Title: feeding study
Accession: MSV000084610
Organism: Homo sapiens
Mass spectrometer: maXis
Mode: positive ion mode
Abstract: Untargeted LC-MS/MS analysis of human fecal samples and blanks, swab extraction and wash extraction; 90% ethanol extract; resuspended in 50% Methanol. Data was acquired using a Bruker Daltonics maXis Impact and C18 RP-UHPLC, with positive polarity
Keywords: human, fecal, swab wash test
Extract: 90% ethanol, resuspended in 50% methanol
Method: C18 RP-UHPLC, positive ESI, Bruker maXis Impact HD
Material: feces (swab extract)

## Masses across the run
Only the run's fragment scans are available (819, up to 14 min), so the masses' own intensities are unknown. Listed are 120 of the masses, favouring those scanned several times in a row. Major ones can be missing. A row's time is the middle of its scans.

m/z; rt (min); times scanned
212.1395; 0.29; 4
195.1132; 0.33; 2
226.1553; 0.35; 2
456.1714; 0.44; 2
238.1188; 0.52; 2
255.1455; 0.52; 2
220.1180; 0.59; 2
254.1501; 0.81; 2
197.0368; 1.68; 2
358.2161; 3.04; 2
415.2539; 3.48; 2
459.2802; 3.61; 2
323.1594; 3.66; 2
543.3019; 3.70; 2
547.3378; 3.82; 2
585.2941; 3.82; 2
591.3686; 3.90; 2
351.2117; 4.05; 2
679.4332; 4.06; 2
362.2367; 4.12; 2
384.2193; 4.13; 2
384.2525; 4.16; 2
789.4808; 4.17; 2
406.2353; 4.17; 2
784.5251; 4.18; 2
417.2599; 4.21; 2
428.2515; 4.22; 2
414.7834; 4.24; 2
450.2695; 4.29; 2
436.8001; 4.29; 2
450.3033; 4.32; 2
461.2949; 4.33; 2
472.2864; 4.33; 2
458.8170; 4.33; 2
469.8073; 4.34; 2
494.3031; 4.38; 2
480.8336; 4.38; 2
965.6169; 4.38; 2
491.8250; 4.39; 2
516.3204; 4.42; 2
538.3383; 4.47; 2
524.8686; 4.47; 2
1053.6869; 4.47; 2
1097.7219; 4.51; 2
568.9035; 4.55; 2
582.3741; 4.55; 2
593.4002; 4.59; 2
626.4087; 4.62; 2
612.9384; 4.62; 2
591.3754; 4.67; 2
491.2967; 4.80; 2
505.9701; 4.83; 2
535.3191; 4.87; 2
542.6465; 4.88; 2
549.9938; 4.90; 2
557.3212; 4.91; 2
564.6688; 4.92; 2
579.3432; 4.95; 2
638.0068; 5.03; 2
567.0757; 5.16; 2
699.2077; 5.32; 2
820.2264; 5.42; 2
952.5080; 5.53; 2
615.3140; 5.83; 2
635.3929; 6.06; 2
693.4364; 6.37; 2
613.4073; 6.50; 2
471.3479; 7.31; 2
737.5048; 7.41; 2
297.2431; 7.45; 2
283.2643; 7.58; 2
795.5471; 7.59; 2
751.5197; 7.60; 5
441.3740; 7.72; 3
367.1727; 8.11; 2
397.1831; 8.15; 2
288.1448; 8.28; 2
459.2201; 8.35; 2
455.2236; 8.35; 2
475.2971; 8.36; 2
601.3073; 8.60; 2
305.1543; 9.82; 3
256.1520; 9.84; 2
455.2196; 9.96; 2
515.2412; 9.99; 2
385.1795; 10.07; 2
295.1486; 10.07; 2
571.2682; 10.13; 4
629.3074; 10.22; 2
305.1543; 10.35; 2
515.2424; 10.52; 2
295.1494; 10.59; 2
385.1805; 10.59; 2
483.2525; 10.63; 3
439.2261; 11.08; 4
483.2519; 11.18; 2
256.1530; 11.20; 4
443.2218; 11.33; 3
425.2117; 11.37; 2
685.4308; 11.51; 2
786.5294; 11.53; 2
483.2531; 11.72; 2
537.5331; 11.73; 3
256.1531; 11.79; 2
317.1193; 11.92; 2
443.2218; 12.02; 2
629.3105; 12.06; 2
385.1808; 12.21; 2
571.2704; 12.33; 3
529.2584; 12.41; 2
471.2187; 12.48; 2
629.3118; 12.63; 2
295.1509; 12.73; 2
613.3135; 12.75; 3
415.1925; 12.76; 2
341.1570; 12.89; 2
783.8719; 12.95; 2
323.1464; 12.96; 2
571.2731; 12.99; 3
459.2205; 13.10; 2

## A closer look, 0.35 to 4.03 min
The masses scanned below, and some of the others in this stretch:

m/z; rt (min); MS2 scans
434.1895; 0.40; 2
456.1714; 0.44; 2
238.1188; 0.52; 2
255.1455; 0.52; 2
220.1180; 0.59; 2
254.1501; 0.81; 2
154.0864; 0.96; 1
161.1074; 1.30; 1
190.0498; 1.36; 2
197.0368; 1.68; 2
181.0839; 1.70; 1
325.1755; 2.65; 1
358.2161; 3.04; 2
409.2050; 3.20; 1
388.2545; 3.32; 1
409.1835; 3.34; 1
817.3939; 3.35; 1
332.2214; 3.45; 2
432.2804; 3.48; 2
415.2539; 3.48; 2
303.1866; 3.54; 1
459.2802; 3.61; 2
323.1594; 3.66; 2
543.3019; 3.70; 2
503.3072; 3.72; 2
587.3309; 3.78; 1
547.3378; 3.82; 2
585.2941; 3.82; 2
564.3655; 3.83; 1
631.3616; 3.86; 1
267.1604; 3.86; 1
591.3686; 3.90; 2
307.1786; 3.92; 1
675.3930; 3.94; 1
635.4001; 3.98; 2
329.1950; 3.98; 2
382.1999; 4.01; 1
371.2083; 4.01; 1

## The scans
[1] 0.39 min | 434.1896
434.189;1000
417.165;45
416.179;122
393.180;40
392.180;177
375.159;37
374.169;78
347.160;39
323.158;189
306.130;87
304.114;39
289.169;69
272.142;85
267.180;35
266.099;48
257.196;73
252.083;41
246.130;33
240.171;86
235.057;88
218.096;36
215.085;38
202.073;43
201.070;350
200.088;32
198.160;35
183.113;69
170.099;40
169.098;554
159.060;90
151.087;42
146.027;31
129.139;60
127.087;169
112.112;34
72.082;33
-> Likely formula C17H31N5O4S2 ([M+H]+, ion C17H32N5O4S2+). Confidence 0.85.
Peak formulas, by exact mass: 434.189: C17H32N5O4S2+ (precursor); 417.165: C17H29N4O4S2+; 416.179: C17H30N5O3S2+; 392.180: C15H30N5O3S2+; 374.169: C15H28N5O2S2+; 347.160: C14H27N4O2S2+; 323.158: C12H27N4O2S2+; 266.099: C9H20N3O2S2+; 240.171: C12H22N3O2+; 198.160: C10H20N3O+; 183.113: C9H15N2O2+; 169.098: C8H13N2O2+; 159.060: C6H11N2OS+; 151.087: C8H11N2O+; 146.027: C5H8NO2S+; 129.139: C7H17N2+; 127.087: C6H11N2O+; 112.112: C7H14N+; 72.082: C4H10N+

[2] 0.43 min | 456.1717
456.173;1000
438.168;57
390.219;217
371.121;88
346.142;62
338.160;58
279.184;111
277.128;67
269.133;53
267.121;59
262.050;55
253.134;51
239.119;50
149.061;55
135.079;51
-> Comes out with scan 1, and together they fit one molecule, C17H31N5O4S2, as [M+H]+ there and [M+Na]+ here. That would make the ion C17H31N5NaO4S2+.
Peak formulas, by exact mass: 456.173: C17H31N5NaO4S2+ (precursor); 346.142: C16H25N3NaS2+; 262.050: C11H13NNaO3S+; 149.061: C9H9O2+

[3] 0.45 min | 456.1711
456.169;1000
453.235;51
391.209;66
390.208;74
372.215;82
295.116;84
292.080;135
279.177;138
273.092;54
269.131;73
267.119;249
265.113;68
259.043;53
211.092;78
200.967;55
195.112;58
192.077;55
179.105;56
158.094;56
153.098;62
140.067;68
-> Comes out with scan 1, and together they fit one molecule, C17H31N5O4S2, as [M+H]+ there and [M+Na]+ here. So this ion is probably C17H31N5NaO4S2+.
Peak formulas, by exact mass: 456.169: C17H31N5NaO4S2+ (precursor); 390.208: C17H29N5NaO4+; 259.043: C9H16NaO3S2+

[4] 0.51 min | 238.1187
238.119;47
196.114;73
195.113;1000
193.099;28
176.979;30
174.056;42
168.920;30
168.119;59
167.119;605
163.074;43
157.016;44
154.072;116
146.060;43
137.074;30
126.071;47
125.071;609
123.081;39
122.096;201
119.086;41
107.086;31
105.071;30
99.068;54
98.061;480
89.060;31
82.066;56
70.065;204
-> Ion formula probably C11H16N3O3+. Confidence 0.68.
Peak formulas, by exact mass: 238.119: C11H16N3O3+ (precursor); 195.113: C10H15N2O2+; 174.056: C10H8NO2+; 167.119: C9H15N2O+; 146.060: C9H8NO+; 125.071: C6H9N2O+; 122.096: C8H12N+; 119.086: C9H11+; 98.061: C5H8NO+; 82.066: C5H8N+; 70.065: C4H8N+

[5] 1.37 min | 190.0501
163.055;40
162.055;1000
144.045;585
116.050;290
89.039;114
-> Likely Kynurenic acid, O=C(O)c1cc(=O)c2ccccc2[nH]1 (C10H7NO3, [M+H]+). Confidence 0.79.
Chance of each structure for C10H7NO3 [M+H]+: Kynurenic acid, O=C(O)c1cc(=O)c2ccccc2[nH]1 (79%); 8-hydroxy-2-quinolinecarboxylic acid, O=C(O)c1ccc2cccc(O)c2n1 (5%); other (16%)
Peak formulas, by exact mass: 162.055: C9H8NO2+; 144.045: C9H6NO+; 116.050: C8H6N+; 89.039: C7H5+

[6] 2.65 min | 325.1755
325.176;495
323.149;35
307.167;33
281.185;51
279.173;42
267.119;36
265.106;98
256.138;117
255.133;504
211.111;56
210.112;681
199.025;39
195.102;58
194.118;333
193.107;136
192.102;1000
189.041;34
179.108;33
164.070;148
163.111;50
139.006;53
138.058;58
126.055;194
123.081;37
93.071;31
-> Candidate ion formulas, none certain: C16H25N2O5+, score 0.78. Top candidate: [M+H]+ of C16H24N2O5. Under C16H25N2O5+: peaks explained: 281.185 C15H25N2O3+, 279.173 C15H23N2O3+, 265.106 C14H17O5+, 255.133 C12H19N2O4+, 211.111 C15H15O+, 210.112 C11H16NO3+, 195.102 C11H15O3+, 194.118 C11H16NO2+, 192.102 C11H14NO2+, 164.070 C9H10NO2+, 163.111 C11H15O+, 126.055 C6H8NO2+. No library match.

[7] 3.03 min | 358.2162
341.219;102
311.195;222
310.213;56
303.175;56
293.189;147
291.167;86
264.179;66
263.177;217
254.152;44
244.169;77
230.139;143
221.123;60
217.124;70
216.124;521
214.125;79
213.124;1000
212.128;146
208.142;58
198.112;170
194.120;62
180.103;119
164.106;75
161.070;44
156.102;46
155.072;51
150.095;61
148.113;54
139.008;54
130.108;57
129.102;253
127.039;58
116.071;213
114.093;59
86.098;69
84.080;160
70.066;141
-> Fragments with one fitting formula: 148.113 C10H14N+, 116.071 C5H10NO2+, 86.098 C5H12N+, 84.080 C5H10N+, 70.066 C4H8N+. Commonly read as 84.080 (lysine or pipecolate immonium), though other structures fit. Candidate ion formulas, none certain: C17H32N3O3S+, score 0.15. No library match.

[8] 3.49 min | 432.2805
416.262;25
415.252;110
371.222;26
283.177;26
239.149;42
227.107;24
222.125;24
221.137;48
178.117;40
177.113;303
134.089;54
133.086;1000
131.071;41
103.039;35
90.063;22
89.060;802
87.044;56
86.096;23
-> Likely Nonaethylene glycol, OCCOCCOCCOCCOCCOCCOCCOCCOCCO (C18H38O10, [M+NH4]+). Confidence 0.87.
Chance of each structure for C18H38O10 [M+NH4]+: Nonaethylene glycol, OCCOCCOCCOCCOCCOCCOCCOCCOCCO (87%); other (13%)
Peak formulas, by exact mass: 415.252: C18H39O10+; 239.149: C10H23O6+ from *OCCOCCOCCOCCOCCO; 221.137: C10H21O5+ from *CCOCCOCCOCCOCCO; 177.113: C8H17O4+ from *CCOCCOCCOCCO; 133.086: C6H13O3+ from *CCOCCOCCO; 131.071: C6H11O3+; 89.060: C4H9O2+ from *CCOCCO; 87.044: C4H7O2+

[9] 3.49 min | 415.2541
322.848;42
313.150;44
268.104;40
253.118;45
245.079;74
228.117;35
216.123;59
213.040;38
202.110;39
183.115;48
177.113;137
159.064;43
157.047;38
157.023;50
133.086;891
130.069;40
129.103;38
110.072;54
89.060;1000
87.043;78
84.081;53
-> Comes out with scan 8, and the two masses fit one molecule, C18H38O10, as [M+NH4]+ there and [M+H]+ here. Likely Nonaethylene glycol, OCCOCCOCCOCCOCCOCCOCCOCCOCCO (C18H38O10, [M+H]+). Confidence 0.89.
Chance of each structure for C18H38O10 [M+H]+: Nonaethylene glycol, OCCOCCOCCOCCOCCOCCOCCOCCOCCO (89%); other (11%)
Peak formulas, by exact mass: 313.150: C12H25O9+; 183.115: C14H15+; 177.113: C8H17O4+ from *CCOCCOCCOCCO; 159.064: C7H11O4+; 133.086: C6H13O3+ from *CCOCCOCCO; 89.060: C4H9O2+ from *CCOCCO; 87.043: C4H7O2+

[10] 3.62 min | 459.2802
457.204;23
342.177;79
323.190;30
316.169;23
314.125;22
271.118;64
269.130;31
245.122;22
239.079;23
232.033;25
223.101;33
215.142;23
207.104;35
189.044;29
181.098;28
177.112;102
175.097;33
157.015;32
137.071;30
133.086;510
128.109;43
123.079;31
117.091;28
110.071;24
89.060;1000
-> Likely decaethylene glycol, OCCOCCOCCOCCOCCOCCOCCOCCOCCOCCO (C20H42O11, [M+H]+). Confidence 0.87.
Chance of each structure for C20H42O11 [M+H]+: decaethylene glycol, OCCOCCOCCOCCOCCOCCOCCOCCOCCOCCO (87%); other (13%)
Peak formulas, by exact mass: 177.112: C8H17O4+ from *CCOCCOCCOCCO; 133.086: C6H13O3+ from *CCOCCOCCO; 89.060: C4H9O2+ from *CCOCCO

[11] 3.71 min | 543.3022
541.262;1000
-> Composition C24H47O13+; not identified further. This scan alone may not settle the call. Some main peaks are unassigned, so the spectrum may be mixed.

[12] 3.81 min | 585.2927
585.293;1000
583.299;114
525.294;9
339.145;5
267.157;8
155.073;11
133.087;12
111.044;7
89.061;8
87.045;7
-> Fragments with one fitting formula: 89.061 C4H9O2+, 87.045 C4H7O2+. No confident formula. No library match.

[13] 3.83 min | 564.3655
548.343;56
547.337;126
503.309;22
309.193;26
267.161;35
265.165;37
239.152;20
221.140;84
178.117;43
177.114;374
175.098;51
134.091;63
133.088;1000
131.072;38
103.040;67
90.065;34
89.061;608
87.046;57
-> Likely dodecaethylene glycol, OCCOCCOCCOCCOCCOCCOCCOCCOCCOCCOCCOCCO (C24H50O13, [M+NH4]+). This scan alone may not settle the call. Confidence 0.75.
Chance of each structure for C24H50O13 [M+NH4]+: dodecaethylene glycol, OCCOCCOCCOCCOCCOCCOCCOCCOCCOCCOCCOCCO (75%); other (25%)
Peak formulas, by exact mass: 547.337: C24H51O13+; 221.140: C10H21O5+ from *CCOCCOCCOCCOCCO; 177.114: C8H17O4+ from *CCOCCOCCOCCO; 175.098: C8H15O4+; 133.088: C6H13O3+ from *CCOCCOCCO; 103.040: C4H7O3+; 89.061: C4H9O2+ from *CCOCCO

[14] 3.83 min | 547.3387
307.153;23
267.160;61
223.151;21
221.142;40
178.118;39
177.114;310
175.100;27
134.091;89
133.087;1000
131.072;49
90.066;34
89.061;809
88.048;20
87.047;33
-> Comes out with scan 13, and together they fit one molecule, C24H50O13, as [M+NH4]+ there and [M+H]+ here. [M+H]+ of C24H50O13; best candidate, uncertain: dodecaethylene glycol, OCCOCCOCCOCCOCCOCCOCCOCCOCCOCCOCCOCCO. Confidence 0.68.
Chance of each structure for C24H50O13 [M+H]+: dodecaethylene glycol, OCCOCCOCCOCCOCCOCCOCCOCCOCCOCCOCCOCCO (68%); other (32%)
Peak formulas, by exact mass: 267.160: C15H23O4+; 177.114: C8H17O4+; 133.087: C6H13O3+; 131.072: C6H11O3+; 89.061: C4H9O2+

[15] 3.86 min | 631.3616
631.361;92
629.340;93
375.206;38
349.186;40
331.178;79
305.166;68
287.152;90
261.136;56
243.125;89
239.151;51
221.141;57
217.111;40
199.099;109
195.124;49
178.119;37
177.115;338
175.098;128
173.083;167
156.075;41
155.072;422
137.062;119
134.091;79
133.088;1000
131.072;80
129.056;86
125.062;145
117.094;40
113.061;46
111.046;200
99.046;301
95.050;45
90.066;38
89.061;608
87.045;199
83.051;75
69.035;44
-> Likely formula C28H54O15 ([M+H]+, ion C28H55O15+). Some main peaks are unassigned, so the spectrum may be mixed.

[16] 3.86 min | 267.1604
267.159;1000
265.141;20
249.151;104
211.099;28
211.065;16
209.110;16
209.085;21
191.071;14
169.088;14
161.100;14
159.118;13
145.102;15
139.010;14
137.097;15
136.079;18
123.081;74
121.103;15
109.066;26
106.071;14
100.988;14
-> Ion formula probably C15H23O4+. Confidence 0.66.
Chance of each structure for C15H22O4 [M+H]+: Sambucinol, CC1=CC23OC4C(O)CC(C)(C4(CO)O2)C3(C)CC1 (10%); Trichodermarin A, CC1=CC23OC4CC(O)C(C)(C4(CO)O2)C3(C)CC1 (5%); other (85%)
Peak formulas, by exact mass: 267.159: C15H23O4+ (precursor); 249.151: C15H21O3+; 211.099: C11H15O4+; 159.118: C12H15+; 145.102: C11H13+; 137.097: C9H13O+; 123.081: C8H11O+; 121.103: C9H13+; 109.066: C7H9O+; 100.988: C3HO4+

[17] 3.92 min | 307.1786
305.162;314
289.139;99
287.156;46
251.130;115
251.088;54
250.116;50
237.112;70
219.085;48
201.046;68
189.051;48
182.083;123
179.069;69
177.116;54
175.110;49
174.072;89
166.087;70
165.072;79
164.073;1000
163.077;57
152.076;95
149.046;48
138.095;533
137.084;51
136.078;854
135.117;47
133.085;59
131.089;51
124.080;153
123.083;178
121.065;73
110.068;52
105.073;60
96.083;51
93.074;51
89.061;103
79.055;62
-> Fragments with one fitting formula: 89.061 C4H9O2+, 79.055 C6H7+. No confident formula. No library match.

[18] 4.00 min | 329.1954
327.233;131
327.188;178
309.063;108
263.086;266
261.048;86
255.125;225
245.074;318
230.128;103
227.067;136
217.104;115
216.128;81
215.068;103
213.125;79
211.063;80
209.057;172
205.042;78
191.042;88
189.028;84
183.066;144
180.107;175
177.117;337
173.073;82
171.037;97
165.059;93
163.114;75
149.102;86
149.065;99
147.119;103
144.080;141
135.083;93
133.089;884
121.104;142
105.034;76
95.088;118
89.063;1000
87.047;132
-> Ion formula probably C17H29O6+. The call may need more than this one scan. Some main peaks are unassigned, so the spectrum may be mixed.

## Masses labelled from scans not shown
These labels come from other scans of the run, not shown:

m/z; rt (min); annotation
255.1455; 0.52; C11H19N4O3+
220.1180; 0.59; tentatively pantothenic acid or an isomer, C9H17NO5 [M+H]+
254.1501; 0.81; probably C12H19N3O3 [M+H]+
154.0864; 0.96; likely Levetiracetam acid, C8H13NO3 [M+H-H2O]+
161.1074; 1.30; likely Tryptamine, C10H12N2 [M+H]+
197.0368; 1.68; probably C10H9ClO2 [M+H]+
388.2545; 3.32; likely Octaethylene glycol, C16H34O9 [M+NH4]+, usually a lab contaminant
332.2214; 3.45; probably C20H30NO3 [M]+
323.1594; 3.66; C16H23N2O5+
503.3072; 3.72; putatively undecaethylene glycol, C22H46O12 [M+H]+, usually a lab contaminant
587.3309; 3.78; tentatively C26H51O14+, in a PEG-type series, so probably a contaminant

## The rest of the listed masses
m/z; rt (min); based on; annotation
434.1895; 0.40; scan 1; probably C17H31N5O4S2 [M+H]+
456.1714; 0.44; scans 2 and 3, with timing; probably [M+Na]+ of the molecule that gives 434.1895 (C17H31N5O4S2)
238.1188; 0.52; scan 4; tentatively C11H16N3O3+
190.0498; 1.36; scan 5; likely Kynurenic acid, C10H7NO3 [M+H]+
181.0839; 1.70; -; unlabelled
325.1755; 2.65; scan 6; unlabelled
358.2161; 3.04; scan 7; unlabelled
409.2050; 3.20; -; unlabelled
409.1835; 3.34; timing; probably [M+K]+ of the molecule that gives 388.2545 (likely Octaethylene glycol), usually a lab contaminant
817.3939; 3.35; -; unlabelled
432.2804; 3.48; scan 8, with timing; probably [M+NH4]+ of the molecule that gives 415.2539 (likely Nonaethylene glycol), usually a lab contaminant
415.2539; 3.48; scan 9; likely Nonaethylene glycol, C18H38O10 [M+H]+, usually a lab contaminant
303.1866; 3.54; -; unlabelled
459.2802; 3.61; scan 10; likely decaethylene glycol, C20H42O11 [M+H]+, usually a lab contaminant
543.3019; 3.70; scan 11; probably C24H47O13+ (the spectrum may be mixed), in a PEG-type series, so probably a contaminant
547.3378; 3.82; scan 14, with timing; probably [M+H]+ of the molecule that gives 564.3655 (likely dodecaethylene glycol), usually a lab contaminant
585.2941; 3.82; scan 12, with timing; probably [M+K]+ of the molecule that gives 564.3655 (likely dodecaethylene glycol), usually a lab contaminant
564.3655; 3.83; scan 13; likely dodecaethylene glycol, C24H50O13 [M+NH4]+, usually a lab contaminant
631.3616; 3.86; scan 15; probably C28H54O15 [M+H]+ (the spectrum may be mixed), in a PEG-type series, so probably a contaminant
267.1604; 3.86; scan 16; tentatively C15H23O4+
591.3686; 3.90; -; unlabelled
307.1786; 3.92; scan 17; unlabelled
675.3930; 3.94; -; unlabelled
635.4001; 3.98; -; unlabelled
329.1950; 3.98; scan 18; tentatively C17H29O6+ (the spectrum may be mixed)
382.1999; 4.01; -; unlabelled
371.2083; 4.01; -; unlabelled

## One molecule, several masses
- At 0.40 min, 2 masses probably come from one molecule, C17H31N5O4S2: 434.1895 [M+H]+ and 456.1714 [M+Na]+.
- At 3.32 min, 2 masses probably come from one molecule, likely Octaethylene glycol (C16H34O9), usually a lab contaminant: 388.2545 [M+NH4]+ and 409.1835 [M+K]+.
- At 3.48 min, 2 masses probably come from one molecule, likely Nonaethylene glycol (C18H38O10), usually a lab contaminant: 415.2539 [M+H]+ and 432.2804 [M+NH4]+.
- At 3.83 min, 3 masses probably come from one molecule, likely dodecaethylene glycol (C24H50O13), usually a lab contaminant: 564.3655 [M+NH4]+, 547.3378 [M+H]+ and 585.2941 [M+K]+.